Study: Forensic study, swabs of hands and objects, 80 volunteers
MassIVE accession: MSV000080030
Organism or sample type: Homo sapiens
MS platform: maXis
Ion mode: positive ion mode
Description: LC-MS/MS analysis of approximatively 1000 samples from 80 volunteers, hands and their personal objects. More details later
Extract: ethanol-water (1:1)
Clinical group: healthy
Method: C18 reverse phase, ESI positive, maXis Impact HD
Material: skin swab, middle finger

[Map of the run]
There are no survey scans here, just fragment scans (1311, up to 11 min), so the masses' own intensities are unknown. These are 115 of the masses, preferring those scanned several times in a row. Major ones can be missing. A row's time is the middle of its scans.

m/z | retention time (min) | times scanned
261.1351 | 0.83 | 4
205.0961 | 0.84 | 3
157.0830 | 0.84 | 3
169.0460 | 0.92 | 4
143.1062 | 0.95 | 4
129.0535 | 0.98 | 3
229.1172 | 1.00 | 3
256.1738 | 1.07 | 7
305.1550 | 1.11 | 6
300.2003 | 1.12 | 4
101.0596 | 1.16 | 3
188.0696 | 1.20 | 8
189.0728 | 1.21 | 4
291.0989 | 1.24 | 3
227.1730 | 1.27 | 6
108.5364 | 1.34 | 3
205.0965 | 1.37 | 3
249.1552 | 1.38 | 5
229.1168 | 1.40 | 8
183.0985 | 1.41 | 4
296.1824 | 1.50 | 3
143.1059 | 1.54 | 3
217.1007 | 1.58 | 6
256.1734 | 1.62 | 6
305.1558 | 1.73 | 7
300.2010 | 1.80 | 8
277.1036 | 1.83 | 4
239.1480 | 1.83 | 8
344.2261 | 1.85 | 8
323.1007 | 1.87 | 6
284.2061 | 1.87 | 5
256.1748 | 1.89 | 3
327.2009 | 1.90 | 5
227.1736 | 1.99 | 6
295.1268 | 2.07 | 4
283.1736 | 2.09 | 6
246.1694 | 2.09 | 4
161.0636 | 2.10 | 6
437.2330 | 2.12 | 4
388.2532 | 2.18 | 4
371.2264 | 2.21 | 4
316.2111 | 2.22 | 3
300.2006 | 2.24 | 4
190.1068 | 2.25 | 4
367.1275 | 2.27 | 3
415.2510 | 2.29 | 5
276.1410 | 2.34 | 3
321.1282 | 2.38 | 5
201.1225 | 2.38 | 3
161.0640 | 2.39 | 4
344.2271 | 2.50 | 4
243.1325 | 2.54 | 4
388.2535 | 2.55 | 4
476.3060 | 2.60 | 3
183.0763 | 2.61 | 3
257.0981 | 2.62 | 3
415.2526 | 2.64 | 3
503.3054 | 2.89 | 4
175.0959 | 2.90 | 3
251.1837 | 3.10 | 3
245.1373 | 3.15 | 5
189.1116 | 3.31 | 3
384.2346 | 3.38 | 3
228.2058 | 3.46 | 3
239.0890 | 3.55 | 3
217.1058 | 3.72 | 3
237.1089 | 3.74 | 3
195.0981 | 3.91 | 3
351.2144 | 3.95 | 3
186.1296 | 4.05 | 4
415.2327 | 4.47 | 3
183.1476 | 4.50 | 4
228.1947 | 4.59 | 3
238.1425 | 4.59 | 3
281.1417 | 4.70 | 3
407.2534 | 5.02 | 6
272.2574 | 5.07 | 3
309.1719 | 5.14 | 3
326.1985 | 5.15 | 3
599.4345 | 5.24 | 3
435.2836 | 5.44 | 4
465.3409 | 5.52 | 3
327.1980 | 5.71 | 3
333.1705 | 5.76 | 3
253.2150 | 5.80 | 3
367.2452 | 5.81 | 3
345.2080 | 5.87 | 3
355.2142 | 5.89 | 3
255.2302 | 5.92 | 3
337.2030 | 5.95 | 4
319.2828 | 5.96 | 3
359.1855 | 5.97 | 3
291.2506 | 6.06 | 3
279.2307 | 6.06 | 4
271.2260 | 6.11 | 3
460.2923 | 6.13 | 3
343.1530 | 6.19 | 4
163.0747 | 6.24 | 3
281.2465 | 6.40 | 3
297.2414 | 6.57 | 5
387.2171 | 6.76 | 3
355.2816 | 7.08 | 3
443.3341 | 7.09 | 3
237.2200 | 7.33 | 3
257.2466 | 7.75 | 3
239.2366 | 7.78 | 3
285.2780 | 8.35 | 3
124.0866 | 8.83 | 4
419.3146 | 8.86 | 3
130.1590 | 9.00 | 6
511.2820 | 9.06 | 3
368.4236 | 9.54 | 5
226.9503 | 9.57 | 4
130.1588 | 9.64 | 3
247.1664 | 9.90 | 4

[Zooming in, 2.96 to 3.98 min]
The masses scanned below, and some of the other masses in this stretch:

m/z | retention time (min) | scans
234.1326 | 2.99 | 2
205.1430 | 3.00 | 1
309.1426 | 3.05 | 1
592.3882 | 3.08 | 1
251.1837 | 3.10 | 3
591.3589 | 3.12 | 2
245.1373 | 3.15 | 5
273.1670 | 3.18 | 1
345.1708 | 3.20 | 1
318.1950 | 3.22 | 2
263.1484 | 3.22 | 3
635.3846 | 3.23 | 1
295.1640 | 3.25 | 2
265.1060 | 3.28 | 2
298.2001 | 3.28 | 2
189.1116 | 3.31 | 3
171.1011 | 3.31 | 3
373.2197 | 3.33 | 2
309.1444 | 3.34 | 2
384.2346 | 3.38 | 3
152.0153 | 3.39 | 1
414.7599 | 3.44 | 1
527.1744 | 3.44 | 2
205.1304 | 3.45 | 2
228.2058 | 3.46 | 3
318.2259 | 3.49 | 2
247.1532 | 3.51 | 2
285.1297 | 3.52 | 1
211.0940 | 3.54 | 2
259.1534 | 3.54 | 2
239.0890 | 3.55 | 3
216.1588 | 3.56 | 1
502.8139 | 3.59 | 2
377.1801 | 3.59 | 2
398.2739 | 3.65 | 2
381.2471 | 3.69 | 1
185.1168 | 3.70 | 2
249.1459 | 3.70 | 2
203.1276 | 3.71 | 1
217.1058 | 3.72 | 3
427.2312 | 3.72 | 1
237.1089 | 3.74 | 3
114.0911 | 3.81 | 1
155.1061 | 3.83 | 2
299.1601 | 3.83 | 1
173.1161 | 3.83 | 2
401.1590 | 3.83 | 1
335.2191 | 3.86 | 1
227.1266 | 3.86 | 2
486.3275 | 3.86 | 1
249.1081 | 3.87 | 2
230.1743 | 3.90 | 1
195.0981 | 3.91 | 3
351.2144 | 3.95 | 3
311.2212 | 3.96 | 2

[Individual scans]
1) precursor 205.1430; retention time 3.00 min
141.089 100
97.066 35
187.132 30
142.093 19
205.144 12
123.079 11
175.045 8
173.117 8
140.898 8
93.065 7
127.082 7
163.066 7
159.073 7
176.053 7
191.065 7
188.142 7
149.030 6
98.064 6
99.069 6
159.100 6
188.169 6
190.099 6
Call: C10H21O4+; most likely C10H20O4 as [M+H]+. No structure assigned.
Assigned peaks:
  m/z 123.079 C8H11O+
  m/z 141.089 C8H13O2+
  m/z 173.117 C9H17O3+
  m/z 187.132 C10H19O3+
  m/z 205.144 precursor

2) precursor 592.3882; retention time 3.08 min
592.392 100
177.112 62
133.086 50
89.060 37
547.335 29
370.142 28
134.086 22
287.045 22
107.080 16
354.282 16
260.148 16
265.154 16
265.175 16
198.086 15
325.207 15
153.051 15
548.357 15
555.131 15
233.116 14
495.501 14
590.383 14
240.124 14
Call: Low-mass fragments fit 133.086 C6H13O3+, 89.060 C4H9O2+. Often a marker: 133.086 (polyethylene glycol unit), 89.060 (polyethylene glycol unit); isomers are possible.

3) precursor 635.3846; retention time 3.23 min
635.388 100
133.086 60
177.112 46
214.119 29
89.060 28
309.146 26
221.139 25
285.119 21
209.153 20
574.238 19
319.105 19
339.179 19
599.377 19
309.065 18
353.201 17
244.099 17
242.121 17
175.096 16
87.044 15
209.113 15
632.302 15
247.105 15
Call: [M+H]+ of C28H58O15, probably HO-PEG14-OH, OCCOCCOCCOCCOCCOCCOCCOCCOCCOCCOCCOCCOCCOCCO.

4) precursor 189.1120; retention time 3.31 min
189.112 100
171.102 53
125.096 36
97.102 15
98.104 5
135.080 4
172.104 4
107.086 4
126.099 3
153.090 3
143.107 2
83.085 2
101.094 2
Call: Putatively Azelaic acid (C9H16O4, [M+H]+): C(=O)(O)CCCCCCCC(=O)O. Class: Fatty Acyls.
Assigned peaks:
  m/z 83.085 C6H11+
  m/z 97.102 C7H13+
  m/z 107.086 C8H11+
  m/z 125.096 C8H13O+
  m/z 135.080 C9H11O+
  m/z 143.107 C8H15O2+
  m/z 153.090 C9H13O2+
  m/z 171.102 C9H15O3+
  m/z 189.112 precursor

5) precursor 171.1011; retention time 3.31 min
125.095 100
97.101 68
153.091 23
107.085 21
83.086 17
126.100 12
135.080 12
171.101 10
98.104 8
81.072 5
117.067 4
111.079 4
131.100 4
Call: Comes out with scan 4, and the two masses fit one molecule, C9H16O4, as [M+H]+ there and [M+H-H2O]+ here. The ion is then C9H15O3+.
Assigned peaks:
  m/z 83.086 C6H11+
  m/z 97.101 C7H13+
  m/z 107.085 C8H11+
  m/z 111.079 C7H11O+
  m/z 125.095 C8H13O+
  m/z 135.080 C9H11O+
  m/z 153.091 C9H13O2+
  m/z 171.101 precursor

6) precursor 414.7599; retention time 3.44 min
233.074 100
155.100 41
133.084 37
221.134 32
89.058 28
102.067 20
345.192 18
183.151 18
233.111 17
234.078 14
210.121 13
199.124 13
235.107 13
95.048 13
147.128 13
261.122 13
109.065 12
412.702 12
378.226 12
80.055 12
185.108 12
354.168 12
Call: Low-mass fragments fit 109.065 C7H9O+.

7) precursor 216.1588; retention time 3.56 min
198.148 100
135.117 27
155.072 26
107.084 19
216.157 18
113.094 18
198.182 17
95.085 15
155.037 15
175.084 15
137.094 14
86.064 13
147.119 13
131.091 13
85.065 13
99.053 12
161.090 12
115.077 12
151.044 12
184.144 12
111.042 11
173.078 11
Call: The ion is C11H22NO3+. Much of the strong signal is not assigned to this ion.

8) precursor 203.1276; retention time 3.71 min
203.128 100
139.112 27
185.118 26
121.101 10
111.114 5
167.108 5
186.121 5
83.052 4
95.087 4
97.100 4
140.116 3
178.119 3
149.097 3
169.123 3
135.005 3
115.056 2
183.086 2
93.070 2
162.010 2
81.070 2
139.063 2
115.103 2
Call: C10H19O4+; most likely C10H18O4 as [M+H]+. No structure assigned. A better scan would help confirm this.
Assigned peaks:
  m/z 81.070 C6H9+
  m/z 93.070 C7H9+
  m/z 97.100 C7H13+
  m/z 121.101 C9H13+
  m/z 139.112 C9H15O+
  m/z 185.118 C10H17O3+
  m/z 203.128 precursor

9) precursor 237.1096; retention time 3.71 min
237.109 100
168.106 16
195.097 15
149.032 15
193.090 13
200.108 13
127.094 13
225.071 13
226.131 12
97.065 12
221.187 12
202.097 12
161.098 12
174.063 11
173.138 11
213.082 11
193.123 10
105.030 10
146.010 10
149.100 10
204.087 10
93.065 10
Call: Ion formula probably C11H18NaO4+. This ion alone may not settle the call. Much of the strong signal is not assigned to this ion.

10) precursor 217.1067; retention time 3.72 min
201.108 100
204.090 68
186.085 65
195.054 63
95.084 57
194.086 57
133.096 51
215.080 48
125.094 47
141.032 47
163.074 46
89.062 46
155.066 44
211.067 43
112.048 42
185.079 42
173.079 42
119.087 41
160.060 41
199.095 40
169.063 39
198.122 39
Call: Neutral losses: 3 H2O to 163.074.

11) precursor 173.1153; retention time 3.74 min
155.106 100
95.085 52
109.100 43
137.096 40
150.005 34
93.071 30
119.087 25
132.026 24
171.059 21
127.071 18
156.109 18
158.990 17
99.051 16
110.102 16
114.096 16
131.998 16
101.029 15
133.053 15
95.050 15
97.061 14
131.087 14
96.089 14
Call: Ion formula probably C9H17O3+. A better scan would help confirm this.

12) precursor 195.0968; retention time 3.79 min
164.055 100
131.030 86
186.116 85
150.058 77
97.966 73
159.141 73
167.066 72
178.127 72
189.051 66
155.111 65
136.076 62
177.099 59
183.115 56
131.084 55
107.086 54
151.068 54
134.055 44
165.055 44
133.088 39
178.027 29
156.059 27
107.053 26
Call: Neutral losses: C2H4 to 167.066, CH5N to 164.055. Low-mass fragments fit 107.086 C8H11+.

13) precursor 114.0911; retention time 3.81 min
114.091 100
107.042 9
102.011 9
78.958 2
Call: The ion is C6H12NO+.

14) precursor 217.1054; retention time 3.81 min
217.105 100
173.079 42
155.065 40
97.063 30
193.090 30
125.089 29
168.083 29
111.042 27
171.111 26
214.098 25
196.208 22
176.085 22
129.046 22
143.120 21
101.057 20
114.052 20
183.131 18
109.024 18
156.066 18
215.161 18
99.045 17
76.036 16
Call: Ion formula probably C10H17O5+. The call may need more than this one scan. Much of the strong signal is not assigned to this ion.

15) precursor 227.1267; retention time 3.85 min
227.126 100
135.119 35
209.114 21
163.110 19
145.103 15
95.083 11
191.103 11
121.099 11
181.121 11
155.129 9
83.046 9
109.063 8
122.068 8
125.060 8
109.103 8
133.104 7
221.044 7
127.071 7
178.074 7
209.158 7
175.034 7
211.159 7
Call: The ion is C12H19O4+.

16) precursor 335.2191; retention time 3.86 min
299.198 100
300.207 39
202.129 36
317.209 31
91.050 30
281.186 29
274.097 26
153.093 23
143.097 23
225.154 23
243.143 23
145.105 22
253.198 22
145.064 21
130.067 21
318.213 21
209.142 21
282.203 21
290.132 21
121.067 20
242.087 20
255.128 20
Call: Ion formula probably C20H31O4+. The call may need more than this one scan. Much of the strong signal is not assigned to this ion.

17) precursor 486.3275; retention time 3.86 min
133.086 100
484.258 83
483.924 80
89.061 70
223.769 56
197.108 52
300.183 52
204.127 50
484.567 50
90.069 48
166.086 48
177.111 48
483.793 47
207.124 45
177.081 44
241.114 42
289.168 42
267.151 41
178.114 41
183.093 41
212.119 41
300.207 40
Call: Ion formula probably C22H48NO10+. This ion alone may not settle the call. Much of the strong signal is not assigned to this ion.

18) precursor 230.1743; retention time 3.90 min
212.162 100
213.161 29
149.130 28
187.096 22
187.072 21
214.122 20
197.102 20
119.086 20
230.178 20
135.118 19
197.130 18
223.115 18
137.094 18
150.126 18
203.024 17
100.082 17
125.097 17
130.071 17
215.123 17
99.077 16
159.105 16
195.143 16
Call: The ion is C12H24NO3+. A better scan would help confirm this. Much of the strong signal is not assigned to this ion.

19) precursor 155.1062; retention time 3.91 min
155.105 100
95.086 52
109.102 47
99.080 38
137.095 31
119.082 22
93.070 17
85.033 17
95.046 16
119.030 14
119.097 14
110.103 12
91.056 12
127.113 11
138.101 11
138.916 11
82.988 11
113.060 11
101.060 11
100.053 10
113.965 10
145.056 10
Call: The ion is C9H15O2+. Likely class: Lactones.
Ranked candidates for C9H14O2 [M+H]+:
  Octahydrocoumarin, trans-(-)-, O=C1CCC2CCCCC2O1 (23%)
  6-but-3-enyloxan-2-one, C=CCCC1CCCC(=O)O1 (10%)
  not listed (67%)
Assigned peaks:
  m/z 93.070 C7H9+
  m/z 95.086 C7H11+
  m/z 99.080 C6H11O+
  m/z 101.060 C5H9O2+
  m/z 109.102 C8H13+
  m/z 113.060 C6H9O2+
  m/z 137.095 C9H13O+
  m/z 155.105 precursor

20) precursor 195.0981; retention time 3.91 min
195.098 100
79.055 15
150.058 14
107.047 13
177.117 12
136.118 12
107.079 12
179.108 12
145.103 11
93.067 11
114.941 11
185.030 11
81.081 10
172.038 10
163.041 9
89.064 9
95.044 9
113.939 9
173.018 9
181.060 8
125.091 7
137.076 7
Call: The ion is C9H16NaO3+. This ion alone may not settle the call.

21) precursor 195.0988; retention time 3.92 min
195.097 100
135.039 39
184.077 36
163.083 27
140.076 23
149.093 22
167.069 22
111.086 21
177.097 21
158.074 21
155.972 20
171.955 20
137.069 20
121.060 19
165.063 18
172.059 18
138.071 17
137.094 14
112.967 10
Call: Neutral losses: C2H4 to 167.069, CH2O2 to 149.093.

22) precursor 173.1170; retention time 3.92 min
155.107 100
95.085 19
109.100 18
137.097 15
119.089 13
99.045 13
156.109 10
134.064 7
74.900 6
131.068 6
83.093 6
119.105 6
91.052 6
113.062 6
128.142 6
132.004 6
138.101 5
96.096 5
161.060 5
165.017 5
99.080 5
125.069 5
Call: C9H17O3+; most likely C9H16O3 as [M+H]+. No structure assigned. A better scan would help confirm this.
Assigned peaks:
  m/z 95.085 C7H11+
  m/z 99.080 C6H11O+
  m/z 109.100 C8H13+
  m/z 155.107 C9H15O2+

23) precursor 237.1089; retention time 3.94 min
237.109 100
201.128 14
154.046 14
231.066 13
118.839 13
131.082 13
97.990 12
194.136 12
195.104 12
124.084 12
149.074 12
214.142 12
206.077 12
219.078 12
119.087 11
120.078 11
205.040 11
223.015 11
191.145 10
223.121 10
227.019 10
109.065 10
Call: Ion formula probably C11H18NaO4+. This ion alone may not settle the call.

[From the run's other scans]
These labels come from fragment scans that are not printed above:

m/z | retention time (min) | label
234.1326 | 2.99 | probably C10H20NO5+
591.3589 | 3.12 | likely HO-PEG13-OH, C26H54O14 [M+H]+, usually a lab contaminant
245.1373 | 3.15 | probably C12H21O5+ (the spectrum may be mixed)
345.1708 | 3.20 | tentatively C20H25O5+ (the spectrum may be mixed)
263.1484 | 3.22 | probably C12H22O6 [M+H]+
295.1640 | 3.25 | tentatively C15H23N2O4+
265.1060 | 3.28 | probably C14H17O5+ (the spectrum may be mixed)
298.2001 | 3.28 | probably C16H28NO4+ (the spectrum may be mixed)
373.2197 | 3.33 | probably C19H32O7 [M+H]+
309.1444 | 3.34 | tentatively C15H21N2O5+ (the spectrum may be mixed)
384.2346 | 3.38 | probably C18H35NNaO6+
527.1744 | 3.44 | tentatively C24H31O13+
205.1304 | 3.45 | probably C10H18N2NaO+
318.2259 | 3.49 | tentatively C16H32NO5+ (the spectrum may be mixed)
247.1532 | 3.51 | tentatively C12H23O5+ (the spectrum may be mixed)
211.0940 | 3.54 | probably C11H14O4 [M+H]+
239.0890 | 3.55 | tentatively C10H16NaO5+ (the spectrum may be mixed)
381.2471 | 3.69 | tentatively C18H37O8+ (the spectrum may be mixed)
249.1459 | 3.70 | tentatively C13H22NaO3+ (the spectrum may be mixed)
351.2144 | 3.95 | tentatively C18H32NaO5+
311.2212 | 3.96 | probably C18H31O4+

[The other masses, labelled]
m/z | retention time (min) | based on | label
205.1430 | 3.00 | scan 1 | probably C10H20O4 [M+H]+
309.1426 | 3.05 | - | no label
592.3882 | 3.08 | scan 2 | no label
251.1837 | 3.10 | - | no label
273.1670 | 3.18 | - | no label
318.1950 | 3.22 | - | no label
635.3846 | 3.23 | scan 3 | likely HO-PEG14-OH, C28H58O15 [M+H]+, usually a lab contaminant
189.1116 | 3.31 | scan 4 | putatively Azelaic acid, C9H16O4 [M+H]+
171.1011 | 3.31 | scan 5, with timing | probably [M+H-H2O]+ of the molecule that gives 189.1116 (putatively Azelaic acid)
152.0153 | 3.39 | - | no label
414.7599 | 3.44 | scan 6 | no label
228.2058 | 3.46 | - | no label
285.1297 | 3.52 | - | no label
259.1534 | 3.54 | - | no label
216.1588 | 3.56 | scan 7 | probably C11H22NO3+ (the spectrum may be mixed)
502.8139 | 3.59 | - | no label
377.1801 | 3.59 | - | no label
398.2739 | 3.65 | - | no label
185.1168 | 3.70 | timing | probably [M+H-H2O]+ of the molecule that gives 203.1276 (C10H18O4)
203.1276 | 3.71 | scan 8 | probably C10H18O4 [M+H]+
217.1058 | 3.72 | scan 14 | tentatively C10H17O5+ (the spectrum may be mixed)
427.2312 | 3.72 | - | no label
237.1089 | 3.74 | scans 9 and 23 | tentatively C11H18NaO4+ (the spectrum may be mixed)
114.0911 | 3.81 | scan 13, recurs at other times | probably C6H12NO+ (perhaps background, or a peak's tail)
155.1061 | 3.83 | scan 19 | C9H15O2+
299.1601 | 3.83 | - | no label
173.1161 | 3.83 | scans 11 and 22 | probably C9H16O3 [M+H]+
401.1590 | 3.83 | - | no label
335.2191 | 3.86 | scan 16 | tentatively C20H31O4+ (the spectrum may be mixed)
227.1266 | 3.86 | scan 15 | probably C12H19O4+
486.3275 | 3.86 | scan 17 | tentatively C22H48NO10+ (the spectrum may be mixed)
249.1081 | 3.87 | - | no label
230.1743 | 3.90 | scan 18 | probably C12H24NO3+ (the spectrum may be mixed)
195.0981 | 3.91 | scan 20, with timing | probably [M+Na]+ of the molecule that gives 173.1161 (C9H16O3)

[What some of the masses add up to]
- At 3.31 min, 2 masses probably come from one molecule, putatively Azelaic acid (C9H16O4): 189.1116 [M+H]+ and 171.1011 [M+H-H2O]+.
- At 3.71 min, 2 masses probably come from one molecule, C10H18O4: 203.1276 [M+H]+ and 185.1168 [M+H-H2O]+.
- At 3.83 min, 2 masses probably come from one molecule, C9H16O3: 173.1161 [M+H]+ and 195.0981 [M+Na]+.